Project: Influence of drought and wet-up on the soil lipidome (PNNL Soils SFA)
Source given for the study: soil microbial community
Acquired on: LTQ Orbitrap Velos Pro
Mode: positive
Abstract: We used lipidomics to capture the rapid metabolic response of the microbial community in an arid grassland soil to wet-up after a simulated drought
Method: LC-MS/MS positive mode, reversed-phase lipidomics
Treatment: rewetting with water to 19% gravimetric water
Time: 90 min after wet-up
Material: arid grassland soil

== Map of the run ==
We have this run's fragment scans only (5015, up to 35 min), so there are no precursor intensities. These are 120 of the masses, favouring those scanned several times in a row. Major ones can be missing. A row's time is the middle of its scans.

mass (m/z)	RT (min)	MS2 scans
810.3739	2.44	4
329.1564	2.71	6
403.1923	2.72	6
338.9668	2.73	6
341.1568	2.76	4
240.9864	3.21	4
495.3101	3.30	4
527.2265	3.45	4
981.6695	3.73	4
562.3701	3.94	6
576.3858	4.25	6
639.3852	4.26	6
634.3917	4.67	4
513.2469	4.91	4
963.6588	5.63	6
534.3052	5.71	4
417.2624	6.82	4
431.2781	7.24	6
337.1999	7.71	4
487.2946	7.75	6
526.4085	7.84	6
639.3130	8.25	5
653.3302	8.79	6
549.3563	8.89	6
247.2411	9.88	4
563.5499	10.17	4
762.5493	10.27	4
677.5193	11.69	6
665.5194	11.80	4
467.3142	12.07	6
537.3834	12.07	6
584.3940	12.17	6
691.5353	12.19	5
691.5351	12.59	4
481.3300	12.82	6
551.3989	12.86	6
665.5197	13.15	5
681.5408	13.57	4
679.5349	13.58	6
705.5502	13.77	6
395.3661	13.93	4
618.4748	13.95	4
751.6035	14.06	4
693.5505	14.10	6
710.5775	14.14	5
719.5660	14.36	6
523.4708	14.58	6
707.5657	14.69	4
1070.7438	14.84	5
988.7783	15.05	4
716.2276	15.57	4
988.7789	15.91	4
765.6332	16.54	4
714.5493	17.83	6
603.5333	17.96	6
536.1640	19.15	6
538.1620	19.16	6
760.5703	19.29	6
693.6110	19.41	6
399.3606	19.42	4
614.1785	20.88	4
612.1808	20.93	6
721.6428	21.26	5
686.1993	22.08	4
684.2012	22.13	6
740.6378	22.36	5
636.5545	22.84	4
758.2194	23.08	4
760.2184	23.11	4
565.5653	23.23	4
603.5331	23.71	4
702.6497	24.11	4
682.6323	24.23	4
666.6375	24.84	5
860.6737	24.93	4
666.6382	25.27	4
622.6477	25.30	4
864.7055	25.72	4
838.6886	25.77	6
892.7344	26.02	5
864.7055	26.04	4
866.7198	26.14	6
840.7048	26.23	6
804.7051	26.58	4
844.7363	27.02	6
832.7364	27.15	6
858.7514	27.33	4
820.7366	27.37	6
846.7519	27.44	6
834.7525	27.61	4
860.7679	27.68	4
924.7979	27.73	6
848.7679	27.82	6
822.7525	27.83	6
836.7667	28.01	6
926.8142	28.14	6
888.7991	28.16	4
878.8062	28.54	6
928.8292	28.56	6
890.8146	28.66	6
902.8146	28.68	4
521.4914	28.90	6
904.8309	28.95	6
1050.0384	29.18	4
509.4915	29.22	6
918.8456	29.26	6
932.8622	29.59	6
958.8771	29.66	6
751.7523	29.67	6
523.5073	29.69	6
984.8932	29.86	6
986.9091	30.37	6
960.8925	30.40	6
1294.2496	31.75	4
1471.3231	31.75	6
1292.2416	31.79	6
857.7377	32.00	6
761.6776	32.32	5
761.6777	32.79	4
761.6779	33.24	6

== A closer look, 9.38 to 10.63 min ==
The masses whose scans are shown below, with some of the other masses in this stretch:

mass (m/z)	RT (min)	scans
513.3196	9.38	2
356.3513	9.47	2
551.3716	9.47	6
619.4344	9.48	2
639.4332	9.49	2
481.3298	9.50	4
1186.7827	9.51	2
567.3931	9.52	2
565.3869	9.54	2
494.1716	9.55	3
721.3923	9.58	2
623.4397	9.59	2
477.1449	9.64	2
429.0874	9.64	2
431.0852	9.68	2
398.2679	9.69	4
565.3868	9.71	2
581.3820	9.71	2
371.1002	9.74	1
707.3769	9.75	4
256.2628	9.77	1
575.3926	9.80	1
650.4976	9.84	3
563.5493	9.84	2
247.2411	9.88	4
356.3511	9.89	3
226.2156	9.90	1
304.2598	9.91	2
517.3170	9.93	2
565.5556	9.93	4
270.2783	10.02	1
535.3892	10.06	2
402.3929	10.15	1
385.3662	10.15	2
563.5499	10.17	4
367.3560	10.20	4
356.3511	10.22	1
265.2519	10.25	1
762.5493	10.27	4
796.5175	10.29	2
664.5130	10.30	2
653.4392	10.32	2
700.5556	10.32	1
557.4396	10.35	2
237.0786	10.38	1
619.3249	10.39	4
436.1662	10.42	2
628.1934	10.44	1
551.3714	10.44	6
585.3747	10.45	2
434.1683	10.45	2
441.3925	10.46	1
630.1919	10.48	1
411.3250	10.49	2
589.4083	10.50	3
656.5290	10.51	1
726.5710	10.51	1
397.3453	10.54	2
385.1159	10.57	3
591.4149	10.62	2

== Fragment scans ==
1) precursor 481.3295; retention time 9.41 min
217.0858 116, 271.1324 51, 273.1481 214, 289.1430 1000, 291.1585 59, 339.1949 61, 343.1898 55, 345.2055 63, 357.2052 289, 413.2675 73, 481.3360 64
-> Candidate ion formulas, none certain: C31H45O4+ 0.89. Top candidate: [M+H]+ of C31H44O4. Under C31H45O4+: assigned product ions: 413.2675 C26H37O4+, 357.2052 C22H29O4+, 345.2055 C21H29O4+, 343.1898 C21H27O4+, 339.1949 C22H27O3+, 291.1585 C17H23O4+, 289.1430 C17H21O4+, 273.1481 C17H21O3+, 271.1324 C17H19O3+, 217.0858 C13H13O3+. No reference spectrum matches.

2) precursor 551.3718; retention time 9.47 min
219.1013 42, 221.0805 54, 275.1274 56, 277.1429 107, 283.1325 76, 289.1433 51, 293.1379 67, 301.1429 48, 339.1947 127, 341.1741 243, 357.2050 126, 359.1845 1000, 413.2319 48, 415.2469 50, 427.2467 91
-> Ion C35H51O5+, likely [M+H]+ of C35H50O5; structure open. Likely class: Prenol lipids.
Peak formulas, by exact mass:
219.1013 C13H15O3+
221.0805 C12H13O4+
275.1274 C16H19O4+
277.1429 C16H21O4+
283.1325 C18H19O3+
289.1433 C17H21O4+
293.1379 C16H21O5+
301.1429 C18H21O4+
339.1947 C22H27O3+
341.1741 C21H25O4+
357.2050 C22H29O4+
359.1845 C21H27O5+
413.2319 C25H33O5+
415.2469 C25H35O5+
427.2467 C26H35O5+

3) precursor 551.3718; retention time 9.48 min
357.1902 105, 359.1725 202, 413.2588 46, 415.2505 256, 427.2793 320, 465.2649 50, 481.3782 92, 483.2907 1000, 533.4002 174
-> Ion formula probably C35H51O5+. This scan alone may not settle the call. Some main peaks are unassigned, so the spectrum may be mixed.

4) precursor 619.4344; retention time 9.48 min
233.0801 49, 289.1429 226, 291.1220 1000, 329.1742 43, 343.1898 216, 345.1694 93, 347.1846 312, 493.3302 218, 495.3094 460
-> Candidate ion formulas, none certain: C40H59O5+ 0.69. Top candidate: [M+H]+ of C40H58O5. Under C40H59O5+: peaks explained: 495.3094 C31H43O5+, 493.3302 C32H45O4+, 347.1846 C20H27O5+, 345.1694 C20H25O5+, 343.1898 C21H27O4+, 329.1742 C20H25O4+, 291.1220 C16H19O5+, 289.1429 C17H21O4+, 233.0801 C13H13O4+. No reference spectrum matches.

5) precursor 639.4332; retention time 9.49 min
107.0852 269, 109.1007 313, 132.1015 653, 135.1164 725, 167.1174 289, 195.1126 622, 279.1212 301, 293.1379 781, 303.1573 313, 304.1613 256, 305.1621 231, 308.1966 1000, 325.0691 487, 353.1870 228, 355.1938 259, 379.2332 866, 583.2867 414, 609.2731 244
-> By mass alone: 167.1174 C9H15N2O+, 135.1164 C10H15+, 132.1015 C6H14NO2+, 109.1007 C8H13+, 107.0852 C8H11+. Candidate ion formulas, none certain: C31H64N2O9P+ 0.15. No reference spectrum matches.

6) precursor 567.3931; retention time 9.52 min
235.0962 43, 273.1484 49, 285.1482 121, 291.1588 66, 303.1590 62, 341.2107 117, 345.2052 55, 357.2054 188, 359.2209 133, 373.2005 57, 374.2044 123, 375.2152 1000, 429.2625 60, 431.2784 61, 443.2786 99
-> Ion formula probably C36H53O5+. The selected precursor is its M+2 isotope peak.

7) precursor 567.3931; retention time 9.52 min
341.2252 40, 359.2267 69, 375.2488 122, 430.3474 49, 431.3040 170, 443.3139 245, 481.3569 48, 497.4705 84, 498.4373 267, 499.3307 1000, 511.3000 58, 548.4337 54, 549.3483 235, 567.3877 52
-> Ion formula probably C36H53O5+. The selected precursor is its M+2 isotope peak.

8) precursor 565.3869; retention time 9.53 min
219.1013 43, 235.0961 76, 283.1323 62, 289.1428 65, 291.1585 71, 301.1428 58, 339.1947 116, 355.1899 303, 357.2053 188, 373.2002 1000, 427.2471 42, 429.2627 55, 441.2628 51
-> Ion formula probably C36H53O5+. Likely class: Prenol lipids.
Peak formulas, by exact mass:
219.1013 C13H15O3+
235.0961 C13H15O4+
283.1323 C18H19O3+
289.1428 C17H21O4+
291.1585 C17H23O4+
301.1428 C18H21O4+
339.1947 C22H27O3+
355.1899 C22H27O4+
357.2053 C22H29O4+
373.2002 C22H29O5+
427.2471 C26H35O5+
429.2627 C26H37O5+
441.2628 C27H37O5+

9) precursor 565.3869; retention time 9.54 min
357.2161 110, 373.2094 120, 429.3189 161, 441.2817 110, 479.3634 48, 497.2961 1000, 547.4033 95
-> Ion formula probably C36H53O5+. This scan alone may not settle the call. Some main peaks are unassigned, so the spectrum may be mixed.

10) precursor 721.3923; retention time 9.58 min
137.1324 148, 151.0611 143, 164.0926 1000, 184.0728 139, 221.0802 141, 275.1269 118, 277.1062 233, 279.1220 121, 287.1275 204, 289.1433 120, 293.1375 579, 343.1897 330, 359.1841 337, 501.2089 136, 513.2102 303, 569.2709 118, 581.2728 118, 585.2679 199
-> By mass alone: 164.0926 C7H10N5+, 151.0611 C6H7N4O+, 137.1324 C10H17+. No formula scored well. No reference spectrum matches.

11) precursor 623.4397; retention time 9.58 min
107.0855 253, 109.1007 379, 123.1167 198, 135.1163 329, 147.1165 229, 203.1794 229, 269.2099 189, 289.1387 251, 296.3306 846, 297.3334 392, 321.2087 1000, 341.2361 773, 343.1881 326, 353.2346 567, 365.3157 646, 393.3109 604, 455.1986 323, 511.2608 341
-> Ion formula probably C38H59N2O5+. This scan alone may not settle the call.
Peak formulas, by exact mass:
107.0855 C8H11+
109.1007 C8H13+
123.1167 C9H15+
135.1163 C10H15+
147.1165 C11H15+
203.1794 C15H23+
269.2099 C16H29O3+
296.3306 C20H42N+
321.2087 C22H27NO+•
343.1881 C21H27O4+
353.2346 C23H31NO2+•
365.3157 C22H41N2O2+
393.3109 C23H41N2O3+

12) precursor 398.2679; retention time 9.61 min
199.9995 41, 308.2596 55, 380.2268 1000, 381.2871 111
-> The ion is C25H36NO3+. This scan alone may not settle the call. Some main peaks are unassigned, so the spectrum may be mixed.

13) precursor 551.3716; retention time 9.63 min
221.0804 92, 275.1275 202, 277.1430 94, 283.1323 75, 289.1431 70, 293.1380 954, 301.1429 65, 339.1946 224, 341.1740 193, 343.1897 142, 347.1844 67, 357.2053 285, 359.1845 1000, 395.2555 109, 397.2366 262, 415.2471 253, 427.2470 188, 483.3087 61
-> Ion formula probably C35H51O5+. Likely class: Prenol lipids.
Peak formulas, by exact mass:
221.0804 C12H13O4+
275.1275 C16H19O4+
277.1430 C16H21O4+
283.1323 C18H19O3+
289.1431 C17H21O4+
293.1380 C16H21O5+
301.1429 C18H21O4+
339.1946 C22H27O3+
341.1740 C21H25O4+
343.1897 C21H27O4+
347.1844 C20H27O5+
357.2053 C22H29O4+
359.1845 C21H27O5+
395.2555 C26H35O3+
397.2366 C25H33O4+
415.2471 C25H35O5+
427.2470 C26H35O5+
483.3087 C30H43O5+ (loss of C5H8)

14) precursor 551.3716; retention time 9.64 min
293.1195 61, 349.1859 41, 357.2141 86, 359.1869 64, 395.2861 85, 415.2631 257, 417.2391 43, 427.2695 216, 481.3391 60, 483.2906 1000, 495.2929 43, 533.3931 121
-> Ion formula probably C35H51O5+. This scan alone may not settle the call. Some main peaks are unassigned, so the spectrum may be mixed.

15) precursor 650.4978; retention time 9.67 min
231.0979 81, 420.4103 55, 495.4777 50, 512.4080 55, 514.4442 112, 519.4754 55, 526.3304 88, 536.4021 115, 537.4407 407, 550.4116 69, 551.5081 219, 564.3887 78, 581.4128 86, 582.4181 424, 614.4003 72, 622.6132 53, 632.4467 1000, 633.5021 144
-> Ion formula probably C38H68NO7+. This scan alone may not settle the call.

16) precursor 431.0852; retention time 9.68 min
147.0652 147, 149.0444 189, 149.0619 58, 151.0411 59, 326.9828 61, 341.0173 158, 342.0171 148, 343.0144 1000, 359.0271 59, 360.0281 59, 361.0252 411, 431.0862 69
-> Reads as metal adduct ion.

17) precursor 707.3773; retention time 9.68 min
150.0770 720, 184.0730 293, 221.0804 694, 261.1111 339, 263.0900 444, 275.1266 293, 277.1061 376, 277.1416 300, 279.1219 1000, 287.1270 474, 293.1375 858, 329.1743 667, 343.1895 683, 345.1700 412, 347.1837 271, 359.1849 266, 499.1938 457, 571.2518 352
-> By mass alone: 150.0770 C6H8N5+. No formula scored well. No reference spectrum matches.

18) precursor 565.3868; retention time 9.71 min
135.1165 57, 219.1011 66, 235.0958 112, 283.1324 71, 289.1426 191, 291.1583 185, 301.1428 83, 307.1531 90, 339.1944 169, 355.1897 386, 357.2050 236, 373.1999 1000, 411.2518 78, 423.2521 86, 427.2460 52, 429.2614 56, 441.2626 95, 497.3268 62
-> Ion formula probably C36H53O5+. Likely class: Prenol lipids.
Peak formulas, by exact mass:
135.1165 C10H15+
219.1011 C13H15O3+
235.0958 C13H15O4+
283.1324 C18H19O3+
289.1426 C17H21O4+
291.1583 C17H23O4+
301.1428 C18H21O4+
307.1531 C17H23O5+
339.1944 C22H27O3+
355.1897 C22H27O4+
357.2050 C22H29O4+
373.1999 C22H29O5+
411.2518 C26H35O4+
423.2521 C27H35O4+
427.2460 C26H35O5+
429.2614 C26H37O5+
441.2626 C27H37O5+
497.3268 C31H45O5+ (loss of C5H8)

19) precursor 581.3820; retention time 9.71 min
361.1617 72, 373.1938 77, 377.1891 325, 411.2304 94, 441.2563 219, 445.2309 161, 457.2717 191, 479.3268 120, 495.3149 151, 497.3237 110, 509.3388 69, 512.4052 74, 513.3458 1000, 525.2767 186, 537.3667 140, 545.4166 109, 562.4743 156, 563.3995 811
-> Ion formula probably C36H53O6+. This scan alone may not settle the call. Some main peaks are unassigned, so the spectrum may be mixed.

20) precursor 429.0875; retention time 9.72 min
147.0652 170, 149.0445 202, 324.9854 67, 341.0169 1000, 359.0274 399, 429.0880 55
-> Reads as siloxane background ion.

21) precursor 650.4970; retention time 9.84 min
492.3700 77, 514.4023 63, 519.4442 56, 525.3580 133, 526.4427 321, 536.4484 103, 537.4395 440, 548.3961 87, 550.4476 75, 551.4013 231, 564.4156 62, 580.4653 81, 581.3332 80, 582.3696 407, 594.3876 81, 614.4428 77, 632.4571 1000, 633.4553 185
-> Ion formula probably C38H68NO7+.

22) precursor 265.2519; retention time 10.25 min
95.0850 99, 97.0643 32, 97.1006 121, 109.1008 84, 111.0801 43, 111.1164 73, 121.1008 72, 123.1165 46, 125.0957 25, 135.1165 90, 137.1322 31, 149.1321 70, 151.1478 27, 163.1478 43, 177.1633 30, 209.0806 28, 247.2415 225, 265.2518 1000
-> The ion is C18H33O+. Likely class: Fatty Acyls.
Peak formulas, by exact mass:
95.0850 C7H11+
97.0643 C6H9O+
97.1006 C7H13+
109.1008 C8H13+
111.0801 C7H11O+
111.1164 C8H15+
121.1008 C9H13+
123.1165 C9H15+
125.0957 C8H13O+
135.1165 C10H15+
137.1322 C10H17+
149.1321 C11H17+
151.1478 C11H19+
163.1478 C12H19+
177.1633 C13H21+ (loss of C5H12O)
247.2415 C18H31+ (loss of H2O)
265.2518 precursor

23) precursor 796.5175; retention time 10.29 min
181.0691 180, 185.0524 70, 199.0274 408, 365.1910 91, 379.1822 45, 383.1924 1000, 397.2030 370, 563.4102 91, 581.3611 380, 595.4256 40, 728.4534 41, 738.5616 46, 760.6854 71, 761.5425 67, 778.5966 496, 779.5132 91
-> The ion is C43H74NO12+. This scan alone may not settle the call.

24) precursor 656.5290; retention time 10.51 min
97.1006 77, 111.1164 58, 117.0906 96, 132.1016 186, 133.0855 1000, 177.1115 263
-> [M+NH4]+ of C34H70O10; a weak lead is CCCCCCCCCCCCCCCCOCCOCCOCCOCCOCCOCCOCCOCCOCCO or something close to it. Likely class: Organooxygen compounds.
Peak formulas, by exact mass:
97.1006 C7H13+
111.1164 C8H15+
117.0906 C6H13O2+

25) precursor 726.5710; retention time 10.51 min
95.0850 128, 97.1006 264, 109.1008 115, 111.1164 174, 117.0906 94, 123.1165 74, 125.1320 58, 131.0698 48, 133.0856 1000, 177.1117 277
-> Ion C38H80NO11+, likely [M+NH4]+ of C38H76O11; structure open. Likely class: Organooxygen compounds.
Ranked candidates for C38H76O11 [M+NH4]+:
CCCCCCCCC=CCCCCCCCCOCCOCCOCCOCCOCCOCCOCCOCCOCCOCCO, p=0.47
CCCCCCCCC=CCCCCCCCCC(O)COCCOCCOCCOCCOCCOCCOCCOCCOCCO (in silico), p=0.03
other, p=0.50
Peak formulas, by exact mass:
95.0850 C7H11+
97.1006 C7H13+
109.1008 C8H13+
111.1164 C8H15+
117.0906 C6H13O2+
123.1165 C9H15+
125.1320 C9H17+
131.0698 C6H11O3+

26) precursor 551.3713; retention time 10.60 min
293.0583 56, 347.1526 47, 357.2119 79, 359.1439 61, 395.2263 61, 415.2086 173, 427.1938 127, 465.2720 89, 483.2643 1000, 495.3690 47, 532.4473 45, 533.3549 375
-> Ion formula probably C35H51O5+. This scan alone may not settle the call. Some main peaks are unassigned, so the spectrum may be mixed.

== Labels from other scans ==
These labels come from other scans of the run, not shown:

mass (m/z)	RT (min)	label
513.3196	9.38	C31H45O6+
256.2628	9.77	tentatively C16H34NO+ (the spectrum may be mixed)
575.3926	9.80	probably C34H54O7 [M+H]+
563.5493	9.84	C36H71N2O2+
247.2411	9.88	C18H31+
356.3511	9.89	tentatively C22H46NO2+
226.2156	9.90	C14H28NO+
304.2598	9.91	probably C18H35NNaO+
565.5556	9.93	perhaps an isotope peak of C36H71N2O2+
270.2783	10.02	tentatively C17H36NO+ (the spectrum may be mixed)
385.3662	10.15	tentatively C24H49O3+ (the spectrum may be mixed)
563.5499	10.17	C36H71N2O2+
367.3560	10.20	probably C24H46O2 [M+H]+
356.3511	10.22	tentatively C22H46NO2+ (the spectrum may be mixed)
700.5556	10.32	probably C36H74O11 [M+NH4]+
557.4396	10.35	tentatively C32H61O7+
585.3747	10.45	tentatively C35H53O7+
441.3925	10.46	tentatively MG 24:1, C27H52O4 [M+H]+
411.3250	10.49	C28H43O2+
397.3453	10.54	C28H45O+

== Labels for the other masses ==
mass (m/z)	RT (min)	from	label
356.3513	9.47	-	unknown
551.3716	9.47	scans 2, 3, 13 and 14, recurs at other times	probably C35H50O5 [M+H]+ (perhaps background, or a peak's tail)
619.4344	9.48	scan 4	unknown
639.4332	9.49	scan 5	unknown
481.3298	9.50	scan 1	unknown
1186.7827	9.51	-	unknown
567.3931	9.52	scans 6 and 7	perhaps an isotope peak of C36H53O5+
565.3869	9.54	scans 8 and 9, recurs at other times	tentatively C36H53O5+ (perhaps background, or a peak's tail)
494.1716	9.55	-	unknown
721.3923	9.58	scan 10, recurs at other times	unknown (perhaps background, or a peak's tail)
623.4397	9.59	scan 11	tentatively C38H59N2O5+
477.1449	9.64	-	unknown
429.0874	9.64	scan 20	probably a siloxane background ion
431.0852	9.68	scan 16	probably a metal adduct ion
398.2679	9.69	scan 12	probably C25H36NO3+ (the spectrum may be mixed)
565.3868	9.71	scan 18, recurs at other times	tentatively C36H53O5+ (perhaps background, or a peak's tail)
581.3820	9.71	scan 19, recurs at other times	tentatively C36H53O6+ (the spectrum may be mixed) (perhaps background, or a peak's tail)
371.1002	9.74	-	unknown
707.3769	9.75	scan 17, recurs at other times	unknown (perhaps background, or a peak's tail)
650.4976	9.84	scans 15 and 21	tentatively C38H68NO7+
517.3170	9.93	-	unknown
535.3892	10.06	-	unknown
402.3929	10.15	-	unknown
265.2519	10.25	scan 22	C18H33O+
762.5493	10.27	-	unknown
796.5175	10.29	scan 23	probably C43H74NO12+
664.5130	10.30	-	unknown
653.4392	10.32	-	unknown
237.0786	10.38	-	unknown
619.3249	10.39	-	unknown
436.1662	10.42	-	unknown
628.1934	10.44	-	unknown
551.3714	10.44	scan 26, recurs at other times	tentatively C35H51O5+ (the spectrum may be mixed) (perhaps background, or a peak's tail)
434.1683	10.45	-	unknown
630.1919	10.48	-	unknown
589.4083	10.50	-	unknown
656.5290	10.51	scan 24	tentatively CCCCCCCCCCCCCCCCOCCOCCOCCOCCOCCOCCOCCOCCOCCO or an isomer, C34H70O10 [M+NH4]+, usually a lab contaminant
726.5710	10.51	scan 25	probably C38H76O11 [M+NH4]+
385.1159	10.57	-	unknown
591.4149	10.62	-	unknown